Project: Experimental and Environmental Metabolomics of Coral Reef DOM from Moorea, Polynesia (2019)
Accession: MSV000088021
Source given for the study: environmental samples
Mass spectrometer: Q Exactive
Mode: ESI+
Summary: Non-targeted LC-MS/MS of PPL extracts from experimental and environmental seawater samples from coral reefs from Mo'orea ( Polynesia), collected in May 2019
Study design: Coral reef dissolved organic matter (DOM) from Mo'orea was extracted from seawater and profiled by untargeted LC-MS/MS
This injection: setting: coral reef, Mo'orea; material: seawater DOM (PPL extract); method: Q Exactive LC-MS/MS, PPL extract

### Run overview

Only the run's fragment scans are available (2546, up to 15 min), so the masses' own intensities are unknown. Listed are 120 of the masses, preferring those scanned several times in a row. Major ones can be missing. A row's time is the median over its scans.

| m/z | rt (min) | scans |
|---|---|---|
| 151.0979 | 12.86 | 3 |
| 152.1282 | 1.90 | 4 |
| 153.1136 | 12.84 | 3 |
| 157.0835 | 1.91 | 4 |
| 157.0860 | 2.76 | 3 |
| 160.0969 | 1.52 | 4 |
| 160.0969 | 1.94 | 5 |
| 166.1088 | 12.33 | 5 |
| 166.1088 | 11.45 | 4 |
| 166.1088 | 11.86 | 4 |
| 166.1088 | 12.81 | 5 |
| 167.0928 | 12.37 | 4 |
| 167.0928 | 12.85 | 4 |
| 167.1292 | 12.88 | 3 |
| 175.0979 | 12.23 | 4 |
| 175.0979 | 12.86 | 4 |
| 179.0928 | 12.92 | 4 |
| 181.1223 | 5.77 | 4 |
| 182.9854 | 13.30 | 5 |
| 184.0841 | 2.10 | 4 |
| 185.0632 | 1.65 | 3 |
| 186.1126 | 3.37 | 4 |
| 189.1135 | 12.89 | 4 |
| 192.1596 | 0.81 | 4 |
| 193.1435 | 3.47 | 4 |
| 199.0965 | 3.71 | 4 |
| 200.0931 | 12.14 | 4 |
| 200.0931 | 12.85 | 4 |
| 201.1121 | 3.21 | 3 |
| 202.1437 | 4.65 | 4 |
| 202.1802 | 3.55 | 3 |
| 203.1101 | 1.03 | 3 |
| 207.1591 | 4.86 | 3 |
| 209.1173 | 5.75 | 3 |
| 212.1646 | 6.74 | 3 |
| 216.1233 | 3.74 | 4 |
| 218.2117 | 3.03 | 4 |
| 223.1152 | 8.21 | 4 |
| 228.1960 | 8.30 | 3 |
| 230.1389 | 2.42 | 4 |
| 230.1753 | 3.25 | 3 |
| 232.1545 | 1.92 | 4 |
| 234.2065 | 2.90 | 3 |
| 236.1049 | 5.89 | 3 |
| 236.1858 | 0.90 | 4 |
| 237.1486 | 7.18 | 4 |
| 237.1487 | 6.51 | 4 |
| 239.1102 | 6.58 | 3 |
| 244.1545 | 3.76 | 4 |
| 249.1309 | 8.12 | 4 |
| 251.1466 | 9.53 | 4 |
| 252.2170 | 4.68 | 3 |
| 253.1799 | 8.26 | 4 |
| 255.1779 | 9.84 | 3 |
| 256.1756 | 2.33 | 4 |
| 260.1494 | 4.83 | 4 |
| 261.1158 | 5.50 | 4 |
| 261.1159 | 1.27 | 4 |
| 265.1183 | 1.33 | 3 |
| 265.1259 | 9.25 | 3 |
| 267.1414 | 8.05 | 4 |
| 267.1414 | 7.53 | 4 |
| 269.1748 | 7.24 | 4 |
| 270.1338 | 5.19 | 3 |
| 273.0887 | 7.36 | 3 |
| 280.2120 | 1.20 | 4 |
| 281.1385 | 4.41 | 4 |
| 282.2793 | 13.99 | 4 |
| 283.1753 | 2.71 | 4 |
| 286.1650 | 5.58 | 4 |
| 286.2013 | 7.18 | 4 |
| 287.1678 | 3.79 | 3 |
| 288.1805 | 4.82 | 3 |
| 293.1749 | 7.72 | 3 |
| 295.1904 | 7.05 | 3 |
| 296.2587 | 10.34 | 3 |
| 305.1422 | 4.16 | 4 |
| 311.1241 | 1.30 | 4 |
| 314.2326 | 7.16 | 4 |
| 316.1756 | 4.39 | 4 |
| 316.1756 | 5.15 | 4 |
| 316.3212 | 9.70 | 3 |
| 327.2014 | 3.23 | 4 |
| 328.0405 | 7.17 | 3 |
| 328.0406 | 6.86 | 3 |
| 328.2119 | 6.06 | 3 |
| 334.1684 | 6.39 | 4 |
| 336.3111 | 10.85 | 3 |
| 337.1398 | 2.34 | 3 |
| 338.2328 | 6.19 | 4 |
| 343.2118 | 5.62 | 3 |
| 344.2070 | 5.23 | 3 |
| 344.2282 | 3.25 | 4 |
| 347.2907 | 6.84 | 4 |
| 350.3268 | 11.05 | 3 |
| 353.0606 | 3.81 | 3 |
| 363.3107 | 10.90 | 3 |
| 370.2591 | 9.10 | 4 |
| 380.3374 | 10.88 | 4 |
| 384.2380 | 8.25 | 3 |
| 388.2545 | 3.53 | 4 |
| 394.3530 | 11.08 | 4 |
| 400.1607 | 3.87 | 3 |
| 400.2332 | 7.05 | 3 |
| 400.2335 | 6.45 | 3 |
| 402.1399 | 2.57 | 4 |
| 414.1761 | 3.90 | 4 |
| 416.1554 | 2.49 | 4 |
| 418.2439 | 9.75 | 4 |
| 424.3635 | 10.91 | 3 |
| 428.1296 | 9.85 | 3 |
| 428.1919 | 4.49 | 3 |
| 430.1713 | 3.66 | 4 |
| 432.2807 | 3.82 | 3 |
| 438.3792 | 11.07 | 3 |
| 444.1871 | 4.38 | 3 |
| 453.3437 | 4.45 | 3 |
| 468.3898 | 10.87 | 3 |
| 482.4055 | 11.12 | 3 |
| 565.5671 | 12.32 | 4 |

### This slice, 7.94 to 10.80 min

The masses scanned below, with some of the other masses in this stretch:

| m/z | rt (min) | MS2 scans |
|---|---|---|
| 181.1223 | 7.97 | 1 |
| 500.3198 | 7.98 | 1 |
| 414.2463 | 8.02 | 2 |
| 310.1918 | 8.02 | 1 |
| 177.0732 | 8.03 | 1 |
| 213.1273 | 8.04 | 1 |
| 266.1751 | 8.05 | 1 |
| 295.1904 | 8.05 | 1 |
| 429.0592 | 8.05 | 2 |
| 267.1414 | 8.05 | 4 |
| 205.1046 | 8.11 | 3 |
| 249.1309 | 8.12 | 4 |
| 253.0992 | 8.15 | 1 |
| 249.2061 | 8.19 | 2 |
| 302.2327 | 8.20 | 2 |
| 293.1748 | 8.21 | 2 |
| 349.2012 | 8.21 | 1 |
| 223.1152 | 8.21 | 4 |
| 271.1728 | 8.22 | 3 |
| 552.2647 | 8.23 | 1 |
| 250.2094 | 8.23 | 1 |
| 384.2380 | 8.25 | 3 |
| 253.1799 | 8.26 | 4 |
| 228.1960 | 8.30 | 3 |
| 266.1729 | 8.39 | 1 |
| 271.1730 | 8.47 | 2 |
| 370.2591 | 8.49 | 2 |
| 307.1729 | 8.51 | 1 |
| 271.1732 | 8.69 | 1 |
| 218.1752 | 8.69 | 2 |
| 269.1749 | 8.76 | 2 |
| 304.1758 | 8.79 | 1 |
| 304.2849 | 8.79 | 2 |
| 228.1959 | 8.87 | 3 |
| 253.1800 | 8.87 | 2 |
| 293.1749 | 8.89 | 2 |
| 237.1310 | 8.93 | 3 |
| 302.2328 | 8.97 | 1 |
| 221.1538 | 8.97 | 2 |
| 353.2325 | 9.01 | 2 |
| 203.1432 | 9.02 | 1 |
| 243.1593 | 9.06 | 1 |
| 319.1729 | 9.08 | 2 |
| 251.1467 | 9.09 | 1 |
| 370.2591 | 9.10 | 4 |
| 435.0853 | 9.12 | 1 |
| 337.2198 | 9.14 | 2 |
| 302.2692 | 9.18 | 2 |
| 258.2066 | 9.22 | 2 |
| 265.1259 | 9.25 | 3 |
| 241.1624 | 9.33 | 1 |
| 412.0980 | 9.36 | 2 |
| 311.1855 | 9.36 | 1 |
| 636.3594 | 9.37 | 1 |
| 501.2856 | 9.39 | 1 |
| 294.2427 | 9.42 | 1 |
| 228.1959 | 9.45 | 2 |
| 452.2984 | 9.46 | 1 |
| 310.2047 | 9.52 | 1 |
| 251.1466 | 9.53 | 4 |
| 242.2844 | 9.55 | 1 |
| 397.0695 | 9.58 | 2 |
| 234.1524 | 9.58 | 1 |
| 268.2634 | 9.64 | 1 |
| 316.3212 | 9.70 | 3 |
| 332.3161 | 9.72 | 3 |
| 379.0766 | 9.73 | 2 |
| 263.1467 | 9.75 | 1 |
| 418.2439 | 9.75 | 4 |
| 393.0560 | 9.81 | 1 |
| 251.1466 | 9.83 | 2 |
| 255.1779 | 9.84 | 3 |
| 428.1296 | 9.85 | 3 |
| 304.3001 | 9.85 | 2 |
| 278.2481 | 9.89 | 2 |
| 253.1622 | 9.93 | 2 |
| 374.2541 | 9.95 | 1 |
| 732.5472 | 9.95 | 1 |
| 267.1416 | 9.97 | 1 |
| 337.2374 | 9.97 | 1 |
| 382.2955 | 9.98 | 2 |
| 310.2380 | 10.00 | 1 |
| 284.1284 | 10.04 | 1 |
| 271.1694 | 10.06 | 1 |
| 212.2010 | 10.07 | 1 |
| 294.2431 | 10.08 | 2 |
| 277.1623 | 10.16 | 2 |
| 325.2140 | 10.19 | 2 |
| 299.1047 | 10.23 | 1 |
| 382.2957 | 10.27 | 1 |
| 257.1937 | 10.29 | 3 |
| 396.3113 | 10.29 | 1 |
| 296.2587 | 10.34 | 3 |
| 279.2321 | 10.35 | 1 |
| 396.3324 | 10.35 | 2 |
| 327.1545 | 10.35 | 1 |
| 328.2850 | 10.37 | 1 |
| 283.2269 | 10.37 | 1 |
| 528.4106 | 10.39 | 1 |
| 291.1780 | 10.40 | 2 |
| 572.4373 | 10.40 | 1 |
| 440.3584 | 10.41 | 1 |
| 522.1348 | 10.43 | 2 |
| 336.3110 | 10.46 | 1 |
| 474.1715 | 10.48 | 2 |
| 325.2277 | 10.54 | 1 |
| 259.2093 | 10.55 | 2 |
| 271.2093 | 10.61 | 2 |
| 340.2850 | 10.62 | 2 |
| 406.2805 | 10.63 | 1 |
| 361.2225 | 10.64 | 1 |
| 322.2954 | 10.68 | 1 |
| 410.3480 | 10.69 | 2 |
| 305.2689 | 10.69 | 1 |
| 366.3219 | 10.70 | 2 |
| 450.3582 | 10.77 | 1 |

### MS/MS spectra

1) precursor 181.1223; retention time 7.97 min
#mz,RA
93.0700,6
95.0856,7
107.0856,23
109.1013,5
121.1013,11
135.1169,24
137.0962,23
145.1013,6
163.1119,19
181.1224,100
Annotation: [M+H]+ of C11H16O2, probably Dihydroactinidiolide, CC1(C)CCCC2(C)OC(=O)C=C12. Estimated probability 0.82. Class: Benzofurans.
Annotated peaks: 181.1224 = C11H17O2+ (precursor); 163.1119 = C11H15O+ (H2O lost); 145.1013 = C11H13+ (2 H2O lost); 137.0962 = C9H13O+ (C2H4O lost); 135.1169 = C10H15+ (CH2O2 lost); 109.1013 = C8H13+ (C3H4O2 lost); 107.0856 = C8H11+ (C3H6O2 lost); 95.0856 = C7H11+ (C4H6O2 lost); 93.0700 = C7H9+ (C4H8O2 lost)
Ranked candidates for C11H16O2 [M+H]+: Dihydroactinidiolide, CC1(C)CCCC2(C)OC(=O)C=C12 (0.82); not listed (0.18)

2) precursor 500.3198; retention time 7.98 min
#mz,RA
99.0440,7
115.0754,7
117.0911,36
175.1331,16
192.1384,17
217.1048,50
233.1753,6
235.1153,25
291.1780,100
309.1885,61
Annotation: Ion formula probably C30H46NO3S+. Estimated probability 0.56.
Annotated peaks: 309.1885 = C18H29O2S+ (C12H17NO lost); 291.1780 = C18H27OS+; 235.1153 = C14H19OS+; 217.1048 = C14H17S+; 192.1384 = C12H18NO+; 175.1331 = C9H19O3+; 117.0911 = C6H13O2+; 115.0754 = C6H11O2+; 99.0440 = C5H7O2+

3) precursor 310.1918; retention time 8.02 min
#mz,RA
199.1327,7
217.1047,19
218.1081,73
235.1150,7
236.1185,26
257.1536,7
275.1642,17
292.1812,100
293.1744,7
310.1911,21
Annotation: C19H24N3O+; most likely C19H23N3O as [M+H]+. No structure assigned. Estimated probability 0.79.
Annotated peaks: 310.1911 = C19H24N3O+ (precursor); 292.1812 = C19H22N3+ (H2O lost); 236.1185 = C15H14N3+ (C4H10O lost)
Ranked candidates for C19H23N3O [M+H]+: 2-(3-butyl-2-iminobenzimidazol-1-yl)-1-phenylethanol, CCCCn1c(=N)n(CC(O)c2ccccc2)c2ccccc21 (0.19); not listed (0.81)

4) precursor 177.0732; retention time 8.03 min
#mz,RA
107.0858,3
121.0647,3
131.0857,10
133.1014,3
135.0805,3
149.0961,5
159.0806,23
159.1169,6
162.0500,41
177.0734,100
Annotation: The ion is C11H13S+. Possibly formed in the source. Estimated probability 0.97.
Annotated peaks: 177.0734 = C11H13S+ (precursor); 162.0500 = C10H10S+•; 133.1014 = C10H13+ (CS lost); 131.0857 = C10H11+ (CH2S lost); 107.0858 = C8H11+ (C3H2S lost)

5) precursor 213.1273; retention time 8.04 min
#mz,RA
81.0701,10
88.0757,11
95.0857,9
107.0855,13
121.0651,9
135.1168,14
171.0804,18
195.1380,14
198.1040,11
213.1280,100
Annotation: The ion is C15H17O+. Estimated probability 1.00.
Annotated peaks: 213.1280 = C15H17O+ (precursor); 198.1040 = C14H14O+•; 171.0804 = C12H11O+ (C3H6 lost); 121.0651 = C8H9O+ (C7H8 lost); 107.0855 = C8H11+ (C7H6O lost); 95.0857 = C7H11+ (C8H6O lost); 81.0701 = C6H9+ (C9H8O lost)

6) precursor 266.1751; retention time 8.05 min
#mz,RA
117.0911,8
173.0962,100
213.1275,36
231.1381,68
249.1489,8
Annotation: C15H24NO3+; most likely C15H20O3 as [M+NH4]+. No structure assigned. Estimated probability 0.95.
Annotated peaks: 249.1489 = C15H21O3+ (NH3 lost); 231.1381 = C15H19O2+ (H2O + NH3 lost); 213.1275 = C15H17O+ (2 H2O + NH3 lost); 173.0962 = C12H13O+; 117.0911 = C6H13O2+ (C9H11NO lost)
Ranked candidates for C15H20O3 [M+NH4]+: CC(=O)CCCc1cc2c(cc1C)C(C)C(O)O2 (0.14); not listed (0.86)

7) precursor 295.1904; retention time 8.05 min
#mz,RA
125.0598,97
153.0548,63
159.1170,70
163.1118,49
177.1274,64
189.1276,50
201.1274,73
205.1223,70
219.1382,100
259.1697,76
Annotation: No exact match. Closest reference: artemisinin, CC1CCC2C(C)C(=O)OC3OC4(C)CCC1C32OO4 ([M+H-H2O]+ 265.1434), shifted by +30.0470 (+C2H6). That gives C17H27O4+. The link is tentative.
Annotated peaks: 259.1697 = C17H23O2+ (2 H2O lost); 219.1382 = C14H19O2+ (C3H8O2 lost); 205.1223 = C13H17O2+ (C4H10O2 lost); 201.1274 = C14H17O+; 189.1276 = C13H17O+ (C4H10O3 lost); 177.1274 = C12H17O+ (C5H10O3 lost); 163.1118 = C11H15O+ (C6H12O3 lost); 159.1170 = C12H15+ (C5H12O4 lost); 125.0598 = C7H9O2+ (C10H18O2 lost)

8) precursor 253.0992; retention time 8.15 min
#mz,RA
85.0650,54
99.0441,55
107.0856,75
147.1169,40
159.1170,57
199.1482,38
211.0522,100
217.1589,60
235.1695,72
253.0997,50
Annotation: Ion formula probably C15H18KO+. This ion alone may not settle the call. Estimated probability 0.52.
Annotated peaks: 253.0997 = C15H18KO+ (precursor); 211.0522 = C12H12KO+ (C3H6 lost); 159.1170 = C12H15+ (C3H3KO lost); 147.1169 = C11H15+ (C4H3KO lost); 107.0856 = C8H11+ (C7H7KO lost); 85.0650 = C5H9O+ (C10H9K lost)

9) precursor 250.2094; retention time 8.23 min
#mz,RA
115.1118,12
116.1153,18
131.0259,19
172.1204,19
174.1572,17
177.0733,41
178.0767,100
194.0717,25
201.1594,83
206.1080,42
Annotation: Ion formula probably C13H29O4+. What was isolated is the M+1 isotope of that ion.

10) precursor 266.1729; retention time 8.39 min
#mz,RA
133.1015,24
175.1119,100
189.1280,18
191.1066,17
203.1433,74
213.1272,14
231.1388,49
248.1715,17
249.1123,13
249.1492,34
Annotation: No confident match or formula.

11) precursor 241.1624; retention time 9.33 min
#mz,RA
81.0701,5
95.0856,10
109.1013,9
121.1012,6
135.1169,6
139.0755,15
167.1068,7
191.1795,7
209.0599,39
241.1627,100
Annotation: Ion formula probably C14H25OS+. A better scan would help confirm this.

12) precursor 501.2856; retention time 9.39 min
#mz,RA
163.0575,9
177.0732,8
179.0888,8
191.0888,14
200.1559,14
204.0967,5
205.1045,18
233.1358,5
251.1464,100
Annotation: Possibly a dimer of the ion at 251.1464. Candidate ion formulas, none certain: C30H45O2S2+ 0.10.

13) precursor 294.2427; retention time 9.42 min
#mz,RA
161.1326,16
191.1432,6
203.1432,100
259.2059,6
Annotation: C18H32NO2+; most likely C18H28O2 as [M+NH4]+. No structure assigned. Much of the strong signal is not assigned to this ion.

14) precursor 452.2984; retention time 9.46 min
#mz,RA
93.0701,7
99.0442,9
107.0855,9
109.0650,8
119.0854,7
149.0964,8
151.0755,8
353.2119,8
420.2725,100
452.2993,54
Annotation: C23H43NNaO6+; most likely C23H43NO6 as [M+Na]+. No structure assigned. Estimated probability 0.87.
Annotated peaks: 452.2993 = C23H43NNaO6+ (precursor); 420.2725 = C22H39NNaO5+ (CH4O lost); 151.0755 = C9H11O2+; 149.0964 = C10H13O+; 119.0854 = C9H11+; 109.0650 = C7H9O+; 107.0855 = C8H11+; 99.0442 = C5H7O2+; 93.0701 = C7H9+

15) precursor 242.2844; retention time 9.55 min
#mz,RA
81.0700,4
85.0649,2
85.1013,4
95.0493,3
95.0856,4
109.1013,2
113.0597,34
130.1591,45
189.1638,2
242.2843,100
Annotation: The ion is C16H36N+. Estimated probability 1.00. Class: Organonitrogen compounds.
Annotated peaks: 242.2843 = C16H36N+ (precursor); 130.1591 = C8H20N+ (C8H16 lost); 85.1013 = C6H13+ (C10H23N lost)

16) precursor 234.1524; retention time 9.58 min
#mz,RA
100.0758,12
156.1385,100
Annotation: Ion formula probably C11H24NO2S+. Estimated probability 0.57.
Annotated peaks: 156.1385 = C9H18NO+ (C2H6OS lost); 100.0758 = C5H10NO+ (C6H14OS lost)

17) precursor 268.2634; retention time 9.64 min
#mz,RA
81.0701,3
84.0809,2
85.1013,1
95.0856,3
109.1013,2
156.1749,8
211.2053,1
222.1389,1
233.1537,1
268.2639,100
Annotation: The ion is C17H34NO+. Estimated probability 1.00.
Annotated peaks: 268.2639 = C17H34NO+ (precursor); 211.2053 = C14H27O+ (C3H7N lost); 156.1749 = C10H22N+ (C7H12O lost); 109.1013 = C8H13+ (C9H21NO lost); 95.0856 = C7H11+ (C10H23NO lost); 85.1013 = C6H13+ (C11H21NO lost); 84.0809 = C5H10N+ (C12H24O lost); 81.0701 = C6H9+ (C11H25NO lost)

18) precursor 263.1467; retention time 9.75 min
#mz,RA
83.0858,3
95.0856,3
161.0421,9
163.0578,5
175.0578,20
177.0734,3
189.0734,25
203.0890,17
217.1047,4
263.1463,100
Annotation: The ion is C16H23OS+. Estimated probability 0.91.
Annotated peaks: 263.1463 = C16H23OS+ (precursor); 217.1047 = C14H17S+ (C2H6O lost); 203.0890 = C13H15S+ (C3H8O lost); 189.0734 = C12H13S+ (C4H10O lost); 177.0734 = C11H13S+ (C5H10O lost); 175.0578 = C11H11S+ (C5H12O lost); 163.0578 = C10H11S+ (C6H12O lost); 161.0421 = C10H9S+ (C6H14O lost); 95.0856 = C7H11+ (C9H12OS lost); 83.0858 = C6H11+ (C10H12OS lost)

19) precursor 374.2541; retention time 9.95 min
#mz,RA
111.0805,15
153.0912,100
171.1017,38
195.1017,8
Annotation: C19H36NO6+; most likely C19H32O6 as [M+NH4]+. No structure assigned. Estimated probability 0.92.
Annotated peaks: 195.1017 = C11H15O3+; 171.1017 = C9H15O3+; 153.0912 = C9H13O2+; 111.0805 = C7H11O+

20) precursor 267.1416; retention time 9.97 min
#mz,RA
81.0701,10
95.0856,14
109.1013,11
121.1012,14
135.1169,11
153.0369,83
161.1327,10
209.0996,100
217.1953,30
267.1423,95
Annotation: Ion formula probably C15H23O2S+. Estimated probability 0.51.
Annotated peaks: 267.1423 = C15H23O2S+ (precursor); 209.0996 = C12H17OS+ (C3H6O lost); 161.1327 = C12H17+ (C3H6O2S lost); 153.0369 = C8H9OS+ (C7H14O lost); 135.1169 = C10H15+ (C5H8O2S lost); 109.1013 = C8H13+ (C7H10O2S lost); 95.0856 = C7H11+ (C8H12O2S lost); 81.0701 = C6H9+ (C9H14O2S lost)

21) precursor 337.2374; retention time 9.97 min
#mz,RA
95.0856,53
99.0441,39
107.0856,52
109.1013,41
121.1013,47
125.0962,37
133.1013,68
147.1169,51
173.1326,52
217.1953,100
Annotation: The ion is C20H33O4+. Estimated probability 1.00.
Annotated peaks: 217.1953 = C16H25+ (C4H8O4 lost); 173.1326 = C13H17+ (C7H16O4 lost); 147.1169 = C11H15+ (C9H18O4 lost); 133.1013 = C10H13+; 125.0962 = C8H13O+; 109.1013 = C8H13+; 107.0856 = C8H11+; 99.0441 = C5H7O2+; 95.0856 = C7H11+

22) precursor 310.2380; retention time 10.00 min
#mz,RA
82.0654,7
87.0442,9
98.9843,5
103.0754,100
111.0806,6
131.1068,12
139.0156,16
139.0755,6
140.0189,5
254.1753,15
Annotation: C18H32NO3+; most likely C18H31NO3 as [M+H]+. No structure assigned. Estimated probability 0.76.
Annotated peaks: 254.1753 = C14H24NO3+ (C4H8 lost); 139.0755 = C8H11O2+ (C10H21NO lost); 131.1068 = C7H15O2+ (C11H17NO lost); 111.0806 = C7H11O+ (C11H21NO2 lost); 103.0754 = C5H11O2+; 87.0442 = C4H7O2+; 82.0654 = C5H8N+

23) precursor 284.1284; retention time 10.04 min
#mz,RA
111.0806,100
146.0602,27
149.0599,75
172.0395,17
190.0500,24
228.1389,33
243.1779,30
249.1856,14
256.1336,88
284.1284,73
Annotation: The ion is C17H18NO3+. Estimated probability 1.00.
Annotated peaks: 284.1284 = C17H18NO3+ (precursor); 256.1336 = C16H18NO2+ (CO lost); 228.1389 = C15H18NO+ (C2O2 lost); 190.0500 = C10H8NO3+ (C7H10 lost); 172.0395 = C10H6NO2+ (C7H12O lost); 149.0599 = C9H9O2+ (C8H9NO lost); 146.0602 = C9H8NO+ (C8H10O2 lost); 111.0806 = C7H11O+ (C10H7NO2 lost)

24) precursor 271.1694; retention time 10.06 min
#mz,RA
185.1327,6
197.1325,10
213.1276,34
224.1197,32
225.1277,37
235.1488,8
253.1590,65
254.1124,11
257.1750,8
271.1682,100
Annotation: The ion is C18H23O2+. Estimated probability 1.00.
Annotated peaks: 271.1682 = C18H23O2+ (precursor); 253.1590 = C18H21O+ (H2O lost); 235.1488 = C18H19+ (2 H2O lost); 225.1277 = C16H17O+ (C2H6O lost); 224.1197 = C16H16O+•; 213.1276 = C15H17O+ (C3H6O lost); 197.1325 = C15H17+ (C3H6O2 lost); 185.1327 = C14H17+ (C4H6O2 lost)

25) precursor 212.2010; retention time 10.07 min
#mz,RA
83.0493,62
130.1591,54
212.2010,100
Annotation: C13H26NO+; most likely C13H25NO as [M+H]+. No structure assigned. Estimated probability 0.99.
Annotated peaks: 212.2010 = C13H26NO+ (precursor); 130.1591 = C8H20N+ (C5H6O lost); 83.0493 = C5H7O+ (C8H19N lost)
Ranked candidates for C13H25NO [M+H]+: CCCCCCCCNC(=O)C=C(C)C (in silico) (0.14); N,N-dibutyl-3-methylbut-2-enamide, CCCCN(CCCC)C(=O)C=C(C)C (0.07); not listed (0.79)

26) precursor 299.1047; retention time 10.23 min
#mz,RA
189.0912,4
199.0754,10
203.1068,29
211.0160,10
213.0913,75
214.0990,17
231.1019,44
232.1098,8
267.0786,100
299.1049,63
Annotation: Ion formula probably C15H20ClO4+. Estimated probability 0.53.
Annotated peaks: 299.1049 = C15H20ClO4+ (precursor); 267.0786 = C14H16ClO3+ (CH4O lost); 231.1019 = C14H15O3+; 214.0990 = C14H14O2+•; 213.0913 = C14H13O2+; 211.0160 = C10H8ClO3+ (C5H12O lost); 203.1068 = C13H15O2+ (C2H5ClO2 lost); 199.0754 = C13H11O2+; 189.0912 = C12H13O2+ (C3H7ClO2 lost)
Ranked candidates for C15H19ClO4 [M+H]+: COC(=O)c1c(C)c(CC=CCCl)c(C)c(OC)c1O (0.29); methyl 8-(1-chloro-2,6-dioxocyclohexyl)oct-6-ynoate, COC(=O)CCCCC#CCC1(Cl)C(=O)CCCC1=O (0.11); COC(=O)c1c(C)c(CCCl)c(CO)c2c1OCCC2 (0.09); not listed (0.51)

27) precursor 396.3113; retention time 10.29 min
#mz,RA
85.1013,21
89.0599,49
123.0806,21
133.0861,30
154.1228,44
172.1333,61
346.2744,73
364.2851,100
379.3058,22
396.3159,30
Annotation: The ion is C23H42NO4+. Estimated probability 0.99.
Annotated peaks: 396.3159 = C23H42NO4+ (precursor); 364.2851 = C22H38NO3+ (CH4O lost); 346.2744 = C22H36NO2+; 172.1333 = C9H18NO2+; 154.1228 = C9H16NO+; 85.1013 = C6H13+

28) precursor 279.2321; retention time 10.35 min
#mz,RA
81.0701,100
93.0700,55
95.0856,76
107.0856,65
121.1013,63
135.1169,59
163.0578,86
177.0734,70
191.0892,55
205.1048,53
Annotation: The ion is C18H31O2+. Estimated probability 1.00.
Annotated peaks: 135.1169 = C10H15+ (C8H16O2 lost); 107.0856 = C8H11+ (C10H20O2 lost); 95.0856 = C7H11+ (C11H20O2 lost); 93.0700 = C7H9+ (C11H22O2 lost); 81.0701 = C6H9+ (C12H22O2 lost)

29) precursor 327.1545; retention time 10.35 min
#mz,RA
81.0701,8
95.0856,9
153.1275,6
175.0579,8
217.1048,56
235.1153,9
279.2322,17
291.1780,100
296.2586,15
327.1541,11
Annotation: Precursor loses HCl to 291.1780. By mass alone: 153.1275 C10H17O+, 95.0856 C7H11+, 81.0701 C6H9+.

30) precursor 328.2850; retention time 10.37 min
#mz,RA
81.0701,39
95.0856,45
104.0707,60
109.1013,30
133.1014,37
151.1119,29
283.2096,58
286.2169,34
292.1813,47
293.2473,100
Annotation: The ion is C19H38NO3+. Estimated probability 0.97.
Annotated peaks: 293.2473 = C19H33O2+ (H2O + NH3 lost); 151.1119 = C10H15O+; 133.1014 = C10H13+; 109.1013 = C8H13+; 95.0856 = C7H11+; 81.0701 = C6H9+

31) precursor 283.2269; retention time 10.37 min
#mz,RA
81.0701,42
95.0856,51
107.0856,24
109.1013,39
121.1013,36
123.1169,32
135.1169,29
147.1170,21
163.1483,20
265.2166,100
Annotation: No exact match. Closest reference: FA 18:2;O ([M+H]+ 297.2424), shifted by -14.0157 (-CH2). Formula C17H30O3, [M+H]+. Most simply one CH2 fewer (demethylated form or lower homolog), position undetermined. The scaffold is a hypothesis.
Annotated peaks: 265.2166 = C17H29O2+ (H2O lost); 163.1483 = C12H19+ (C5H12O3 lost); 147.1170 = C11H15+; 135.1169 = C10H15+ (C7H16O3 lost); 123.1169 = C9H15+ (C8H16O3 lost); 109.1013 = C8H13+ (C9H18O3 lost); 107.0856 = C8H11+ (C9H20O3 lost); 95.0856 = C7H11+ (C10H20O3 lost); 81.0701 = C6H9+

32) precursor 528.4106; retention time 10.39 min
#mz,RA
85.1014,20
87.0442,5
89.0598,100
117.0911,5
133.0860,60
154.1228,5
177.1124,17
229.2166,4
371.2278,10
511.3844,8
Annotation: C26H58NO9+; most likely C26H54O9 as [M+NH4]+. No structure assigned. Estimated probability 0.99. Class: Organooxygen compounds.
Annotated peaks: 511.3844 = C26H55O9+ (NH3 lost); 371.2278 = C16H35O9+ (C10H23N lost); 229.2166 = C14H29O2+; 177.1124 = C8H17O4+; 154.1228 = C9H16NO+; 133.0860 = C6H13O3+; 117.0911 = C6H13O2+; 89.0598 = C4H9O2+; 87.0442 = C4H7O2+; 85.1014 = C6H13+
Ranked candidates for C26H54O9 [M+NH4]+: CCCCCCCCCCOCCOCCOCCOCCOCCOCCOCCOCCO (0.46); CC(C)CCCCCCCOCCOCCOCCOCCOCCOCCOCCOCCO (0.05); not listed (0.49)

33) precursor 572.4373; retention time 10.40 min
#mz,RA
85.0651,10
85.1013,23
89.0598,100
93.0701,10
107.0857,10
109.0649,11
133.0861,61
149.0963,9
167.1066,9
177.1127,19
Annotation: C28H62NO10+; most likely C28H58O10 as [M+NH4]+. No structure assigned. Estimated probability 0.91. Class: Organooxygen compounds.
Annotated peaks: 177.1127 = C8H17O4+; 167.1066 = C10H15O2+; 149.0963 = C10H13O+; 133.0861 = C6H13O3+; 109.0649 = C7H9O+; 107.0857 = C8H11+; 93.0701 = C7H9+; 89.0598 = C4H9O2+; 85.1013 = C6H13+; 85.0651 = C5H9O+
Ranked candidates for C28H58O10 [M+NH4]+: CCCCCCCCCCOCCOCCOCCOCCOCCOCCOCCOCCOCCO (0.46); CC(C)CCCCCCCOCCOCCOCCOCCOCCOCCOCCOCCOCCO (0.05); not listed (0.49)

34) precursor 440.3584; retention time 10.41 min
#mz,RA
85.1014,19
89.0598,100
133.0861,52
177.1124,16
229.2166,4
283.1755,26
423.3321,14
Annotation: C22H50NO7+; most likely C22H46O7 as [M+NH4]+. No structure assigned. Estimated probability 0.99. Class: Organooxygen compounds.
Annotated peaks: 423.3321 = C22H47O7+ (NH3 lost); 283.1755 = C12H27O7+ (C10H23N lost); 229.2166 = C14H29O2+; 177.1124 = C8H17O4+; 133.0861 = C6H13O3+; 89.0598 = C4H9O2+; 85.1014 = C6H13+
Ranked candidates for C22H46O7 [M+NH4]+: CCCCCCCCCCOCCOCCOCCOCCOCCOCCO (0.45); CC(C)CCCCCCCOCCOCCOCCOCCOCCOCCO (0.06); not listed (0.49)

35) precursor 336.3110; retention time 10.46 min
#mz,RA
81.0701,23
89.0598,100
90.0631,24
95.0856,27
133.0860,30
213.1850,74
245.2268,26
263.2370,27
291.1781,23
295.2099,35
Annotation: C18H42NO4+; most likely C18H38O4 as [M+NH4]+. No structure assigned. Estimated probability 0.75.
Annotated peaks: 95.0856 = C7H11+; 81.0701 = C6H9+

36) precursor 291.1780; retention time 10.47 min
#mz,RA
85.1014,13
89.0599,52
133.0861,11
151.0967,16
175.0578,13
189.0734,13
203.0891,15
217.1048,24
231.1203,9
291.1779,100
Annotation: Ion formula probably C18H27OS+. A better scan would help confirm this. Estimated probability 0.88.
Annotated peaks: 291.1779 = C18H27OS+ (precursor); 231.1203 = C15H19S+ (C3H8O lost); 217.1048 = C14H17S+ (C4H10O lost); 203.0891 = C13H15S+ (C5H12O lost); 189.0734 = C12H13S+ (C6H14O lost); 175.0578 = C11H11S+ (C7H16O lost); 85.1014 = C6H13+

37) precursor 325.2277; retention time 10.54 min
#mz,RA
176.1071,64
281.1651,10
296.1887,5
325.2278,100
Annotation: The ion is C21H29N2O+. Estimated probability 1.00. Class: Benzene and substituted derivatives.
Annotated peaks: 325.2278 = C21H29N2O+ (precursor); 281.1651 = C18H21N2O+ (C3H8 lost); 176.1071 = C11H14NO+ (C10H15N lost)

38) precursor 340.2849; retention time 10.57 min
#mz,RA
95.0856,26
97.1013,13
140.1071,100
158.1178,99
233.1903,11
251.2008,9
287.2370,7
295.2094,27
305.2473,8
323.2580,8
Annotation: The ion is C20H38NO3+. Estimated probability 1.00.
Annotated peaks: 323.2580 = C20H35O3+ (NH3 lost); 305.2473 = C20H33O2+ (H2O + NH3 lost); 287.2370 = C20H31O+ (2 H2O + NH3 lost); 251.2008 = C16H27O2+ (C4H11NO lost); 158.1178 = C8H16NO2+ (C12H22O lost); 140.1071 = C8H14NO+; 97.1013 = C7H13+; 95.0856 = C7H11+

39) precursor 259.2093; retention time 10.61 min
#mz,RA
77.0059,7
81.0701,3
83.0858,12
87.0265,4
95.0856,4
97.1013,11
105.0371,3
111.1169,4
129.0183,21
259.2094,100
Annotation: C15H31OS+; most likely C15H30OS as [M+H]+. No structure assigned. A better scan would help confirm this. Estimated probability 0.83.
Annotated peaks: 259.2094 = C15H31OS+ (precursor); 111.1169 = C8H15+ (C7H16OS lost); 105.0371 = C4H9OS+ (C11H22 lost); 97.1013 = C7H13+ (C8H18OS lost); 95.0856 = C7H11+; 87.0265 = C4H7S+ (C11H24O lost); 83.0858 = C6H11+ (C9H20OS lost); 81.0701 = C6H9+; 77.0059 = C2H5OS+ (C13H26 lost)

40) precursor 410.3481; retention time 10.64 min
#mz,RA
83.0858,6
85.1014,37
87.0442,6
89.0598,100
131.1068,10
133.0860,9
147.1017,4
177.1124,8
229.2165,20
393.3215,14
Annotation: Tentatively 2-[2-[2-[2-(2-undecoxyethoxy)ethoxy]ethoxy]ethoxy]ethanol, CCCCCCCCCCCOCCOCCOCCOCCOCCO or a related isomer (C21H44O6, [M+NH4]+). Estimated probability 0.51. Class: Organooxygen compounds.
Annotated peaks: 393.3215 = C21H45O6+ (NH3 lost); 147.1017 = C7H15O3+; 131.1068 = C7H15O2+; 87.0442 = C4H7O2+; 85.1014 = C6H13+; 83.0858 = C6H11+

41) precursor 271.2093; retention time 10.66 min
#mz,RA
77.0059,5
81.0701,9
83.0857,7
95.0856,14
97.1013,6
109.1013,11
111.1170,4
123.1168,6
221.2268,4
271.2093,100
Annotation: C16H31OS+; most likely C16H30OS as [M+H]+. No structure assigned. Estimated probability 0.88.
Annotated peaks: 271.2093 = C16H31OS+ (precursor); 221.2268 = C16H29+ (H2OS lost); 123.1168 = C9H15+ (C7H16OS lost); 111.1170 = C8H15+ (C8H16OS lost); 109.1013 = C8H13+ (C8H18OS lost); 97.1013 = C7H13+ (C9H18OS lost); 95.0856 = C7H11+ (C9H20OS lost); 83.0857 = C6H11+ (C10H20OS lost); 81.0701 = C6H9+ (C10H22OS lost); 77.0059 = C2H5OS+ (C14H26 lost)

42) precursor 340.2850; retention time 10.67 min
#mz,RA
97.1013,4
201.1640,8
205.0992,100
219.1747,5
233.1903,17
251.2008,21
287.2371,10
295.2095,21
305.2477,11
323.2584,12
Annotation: C20H38NO3+; most likely C20H34O3 as [M+NH4]+. No structure assigned. Much of the strong signal is not assigned to this ion.

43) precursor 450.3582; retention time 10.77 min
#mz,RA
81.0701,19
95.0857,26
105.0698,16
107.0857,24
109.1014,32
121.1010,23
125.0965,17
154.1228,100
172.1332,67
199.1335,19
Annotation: The ion is C27H48NO4+. Estimated probability 0.98.
Annotated peaks: 199.1335 = C11H19O3+; 172.1332 = C9H18NO2+; 154.1228 = C9H16NO+; 125.0965 = C8H13O+; 109.1014 = C8H13+; 107.0857 = C8H11+; 105.0698 = C8H9+; 95.0857 = C7H11+; 81.0701 = C6H9+

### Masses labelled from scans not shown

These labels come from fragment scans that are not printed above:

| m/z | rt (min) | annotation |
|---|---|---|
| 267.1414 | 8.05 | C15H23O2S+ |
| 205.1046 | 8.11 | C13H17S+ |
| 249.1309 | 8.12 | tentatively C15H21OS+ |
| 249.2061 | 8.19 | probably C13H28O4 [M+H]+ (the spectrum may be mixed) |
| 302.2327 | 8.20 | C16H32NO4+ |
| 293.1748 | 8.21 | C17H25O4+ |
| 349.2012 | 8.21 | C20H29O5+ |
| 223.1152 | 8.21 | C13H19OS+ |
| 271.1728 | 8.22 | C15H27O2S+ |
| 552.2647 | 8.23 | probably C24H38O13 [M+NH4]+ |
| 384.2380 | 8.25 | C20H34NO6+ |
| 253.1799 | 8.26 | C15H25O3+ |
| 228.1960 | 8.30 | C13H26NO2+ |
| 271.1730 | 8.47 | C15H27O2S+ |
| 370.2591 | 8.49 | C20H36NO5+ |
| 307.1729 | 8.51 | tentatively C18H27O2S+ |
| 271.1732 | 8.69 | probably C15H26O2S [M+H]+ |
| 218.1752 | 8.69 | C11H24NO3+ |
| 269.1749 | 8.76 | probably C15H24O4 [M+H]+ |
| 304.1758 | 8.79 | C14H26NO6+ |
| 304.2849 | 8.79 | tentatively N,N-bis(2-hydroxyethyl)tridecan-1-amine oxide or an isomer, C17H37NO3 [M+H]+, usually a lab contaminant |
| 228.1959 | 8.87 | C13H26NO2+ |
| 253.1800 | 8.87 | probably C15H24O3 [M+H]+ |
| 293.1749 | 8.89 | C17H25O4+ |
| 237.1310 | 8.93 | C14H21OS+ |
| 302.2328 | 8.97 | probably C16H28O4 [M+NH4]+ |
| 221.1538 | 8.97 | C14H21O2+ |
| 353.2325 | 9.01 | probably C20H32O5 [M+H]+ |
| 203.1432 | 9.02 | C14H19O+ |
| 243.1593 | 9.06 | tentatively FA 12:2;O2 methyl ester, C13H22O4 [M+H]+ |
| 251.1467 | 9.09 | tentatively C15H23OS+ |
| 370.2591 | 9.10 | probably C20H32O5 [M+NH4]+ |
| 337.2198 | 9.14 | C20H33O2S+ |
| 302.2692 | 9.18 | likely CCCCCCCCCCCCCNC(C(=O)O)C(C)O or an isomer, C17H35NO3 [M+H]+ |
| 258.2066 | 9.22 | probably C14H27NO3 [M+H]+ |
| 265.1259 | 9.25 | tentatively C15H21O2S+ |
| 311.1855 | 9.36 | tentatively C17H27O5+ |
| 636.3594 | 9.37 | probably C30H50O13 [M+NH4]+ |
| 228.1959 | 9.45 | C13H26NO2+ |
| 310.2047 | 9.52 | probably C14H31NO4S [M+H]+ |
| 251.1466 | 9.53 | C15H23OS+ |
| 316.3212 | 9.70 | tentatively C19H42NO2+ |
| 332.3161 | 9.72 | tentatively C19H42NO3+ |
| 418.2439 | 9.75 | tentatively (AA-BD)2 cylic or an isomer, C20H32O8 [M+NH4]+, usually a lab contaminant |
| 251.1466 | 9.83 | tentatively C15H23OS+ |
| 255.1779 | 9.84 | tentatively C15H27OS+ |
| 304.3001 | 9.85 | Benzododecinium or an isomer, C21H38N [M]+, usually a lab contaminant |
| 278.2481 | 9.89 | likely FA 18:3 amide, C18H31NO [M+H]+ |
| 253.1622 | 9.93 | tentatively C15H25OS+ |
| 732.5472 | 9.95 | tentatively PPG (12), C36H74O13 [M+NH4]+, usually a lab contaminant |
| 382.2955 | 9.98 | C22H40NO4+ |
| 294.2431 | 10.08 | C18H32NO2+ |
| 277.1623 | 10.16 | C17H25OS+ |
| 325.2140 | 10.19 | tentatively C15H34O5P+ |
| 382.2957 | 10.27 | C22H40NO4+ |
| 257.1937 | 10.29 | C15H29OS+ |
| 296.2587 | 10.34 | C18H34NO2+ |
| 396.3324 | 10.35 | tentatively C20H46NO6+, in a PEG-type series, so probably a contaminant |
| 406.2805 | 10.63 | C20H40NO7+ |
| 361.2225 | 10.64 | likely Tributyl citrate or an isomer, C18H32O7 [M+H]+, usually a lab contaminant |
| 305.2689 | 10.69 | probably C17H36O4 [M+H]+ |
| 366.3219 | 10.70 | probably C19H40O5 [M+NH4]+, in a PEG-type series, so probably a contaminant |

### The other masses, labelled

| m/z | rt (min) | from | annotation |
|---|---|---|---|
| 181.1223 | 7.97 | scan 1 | likely Dihydroactinidiolide, C11H16O2 [M+H]+ |
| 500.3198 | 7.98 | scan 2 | tentatively C30H46NO3S+ |
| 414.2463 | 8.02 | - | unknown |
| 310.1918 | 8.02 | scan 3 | probably C19H23N3O [M+H]+ |
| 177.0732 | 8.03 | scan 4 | probably C11H13S+ |
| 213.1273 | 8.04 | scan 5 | C15H17O+ |
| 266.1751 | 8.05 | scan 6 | probably C15H20O3 [M+NH4]+ |
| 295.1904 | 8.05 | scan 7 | C17H27O4+ |
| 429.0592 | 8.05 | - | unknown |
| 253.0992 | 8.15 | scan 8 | tentatively C15H18KO+ |
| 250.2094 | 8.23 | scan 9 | perhaps an isotope peak of C13H29O4+ |
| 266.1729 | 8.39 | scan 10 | unknown |
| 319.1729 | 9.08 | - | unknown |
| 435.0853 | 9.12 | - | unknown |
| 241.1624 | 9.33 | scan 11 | tentatively C14H25OS+ |
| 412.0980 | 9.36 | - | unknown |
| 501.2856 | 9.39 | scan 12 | unknown |
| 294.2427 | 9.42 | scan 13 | probably C18H28O2 [M+NH4]+ (the spectrum may be mixed) |
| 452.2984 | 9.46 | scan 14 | probably C23H43NO6 [M+Na]+ |
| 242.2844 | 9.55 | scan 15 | C16H36N+ |
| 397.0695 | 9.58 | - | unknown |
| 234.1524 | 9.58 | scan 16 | tentatively C11H24NO2S+ |
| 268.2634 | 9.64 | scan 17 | C17H34NO+ |
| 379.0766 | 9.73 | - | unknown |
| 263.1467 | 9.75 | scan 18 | C16H23OS+ |
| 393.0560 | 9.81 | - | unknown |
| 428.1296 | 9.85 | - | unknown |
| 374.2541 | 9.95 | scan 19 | probably C19H32O6 [M+NH4]+ |
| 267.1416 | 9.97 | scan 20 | tentatively C15H23O2S+ |
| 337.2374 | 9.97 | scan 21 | C20H33O4+ |
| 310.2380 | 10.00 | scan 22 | probably C18H31NO3 [M+H]+ |
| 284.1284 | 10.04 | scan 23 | C17H18NO3+ |
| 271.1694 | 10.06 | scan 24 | C18H23O2+ |
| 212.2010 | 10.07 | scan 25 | probably C13H25NO [M+H]+ |
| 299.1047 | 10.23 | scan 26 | tentatively C15H20ClO4+ |
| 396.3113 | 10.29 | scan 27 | C23H42NO4+ |
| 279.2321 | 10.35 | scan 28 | C18H31O2+ |
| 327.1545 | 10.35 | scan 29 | unknown |
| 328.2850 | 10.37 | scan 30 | C19H38NO3+ |
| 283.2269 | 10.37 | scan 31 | probably C17H30O3 [M+H]+ |
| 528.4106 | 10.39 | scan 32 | probably C26H54O9 [M+NH4]+, in a PEG-type series, so probably a contaminant |
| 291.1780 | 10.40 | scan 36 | tentatively C18H27OS+ |
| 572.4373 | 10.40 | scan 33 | probably C28H58O10 [M+NH4]+, in a PEG-type series, so probably a contaminant |
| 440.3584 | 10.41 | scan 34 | probably C22H46O7 [M+NH4]+, in a PEG-type series, so probably a contaminant |
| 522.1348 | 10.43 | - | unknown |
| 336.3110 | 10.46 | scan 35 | probably C18H38O4 [M+NH4]+, in a PEG-type series, so probably a contaminant |
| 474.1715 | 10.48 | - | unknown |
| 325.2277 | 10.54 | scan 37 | C21H29N2O+ |
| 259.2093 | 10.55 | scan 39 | probably C15H30OS [M+H]+ |
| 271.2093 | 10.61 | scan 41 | probably C16H30OS [M+H]+ |
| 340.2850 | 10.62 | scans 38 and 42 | probably C20H34O3 [M+NH4]+ (the spectrum may be mixed) |
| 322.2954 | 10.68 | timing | probably [M+NH4]+ of the molecule that gives 305.2689 (C17H36O4) |
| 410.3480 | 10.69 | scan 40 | tentatively 2-[2-[2-[2-(2-undecoxyethoxy)ethoxy]ethoxy]ethoxy]ethanol or an isomer, C21H44O6 [M+NH4]+, usually a lab contaminant |
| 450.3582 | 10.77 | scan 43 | C27H48NO4+ |

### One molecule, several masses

- At 10.69 min, 2 masses probably come from one molecule, C17H36O4: 305.2689 [M+H]+ and 322.2954 [M+NH4]+.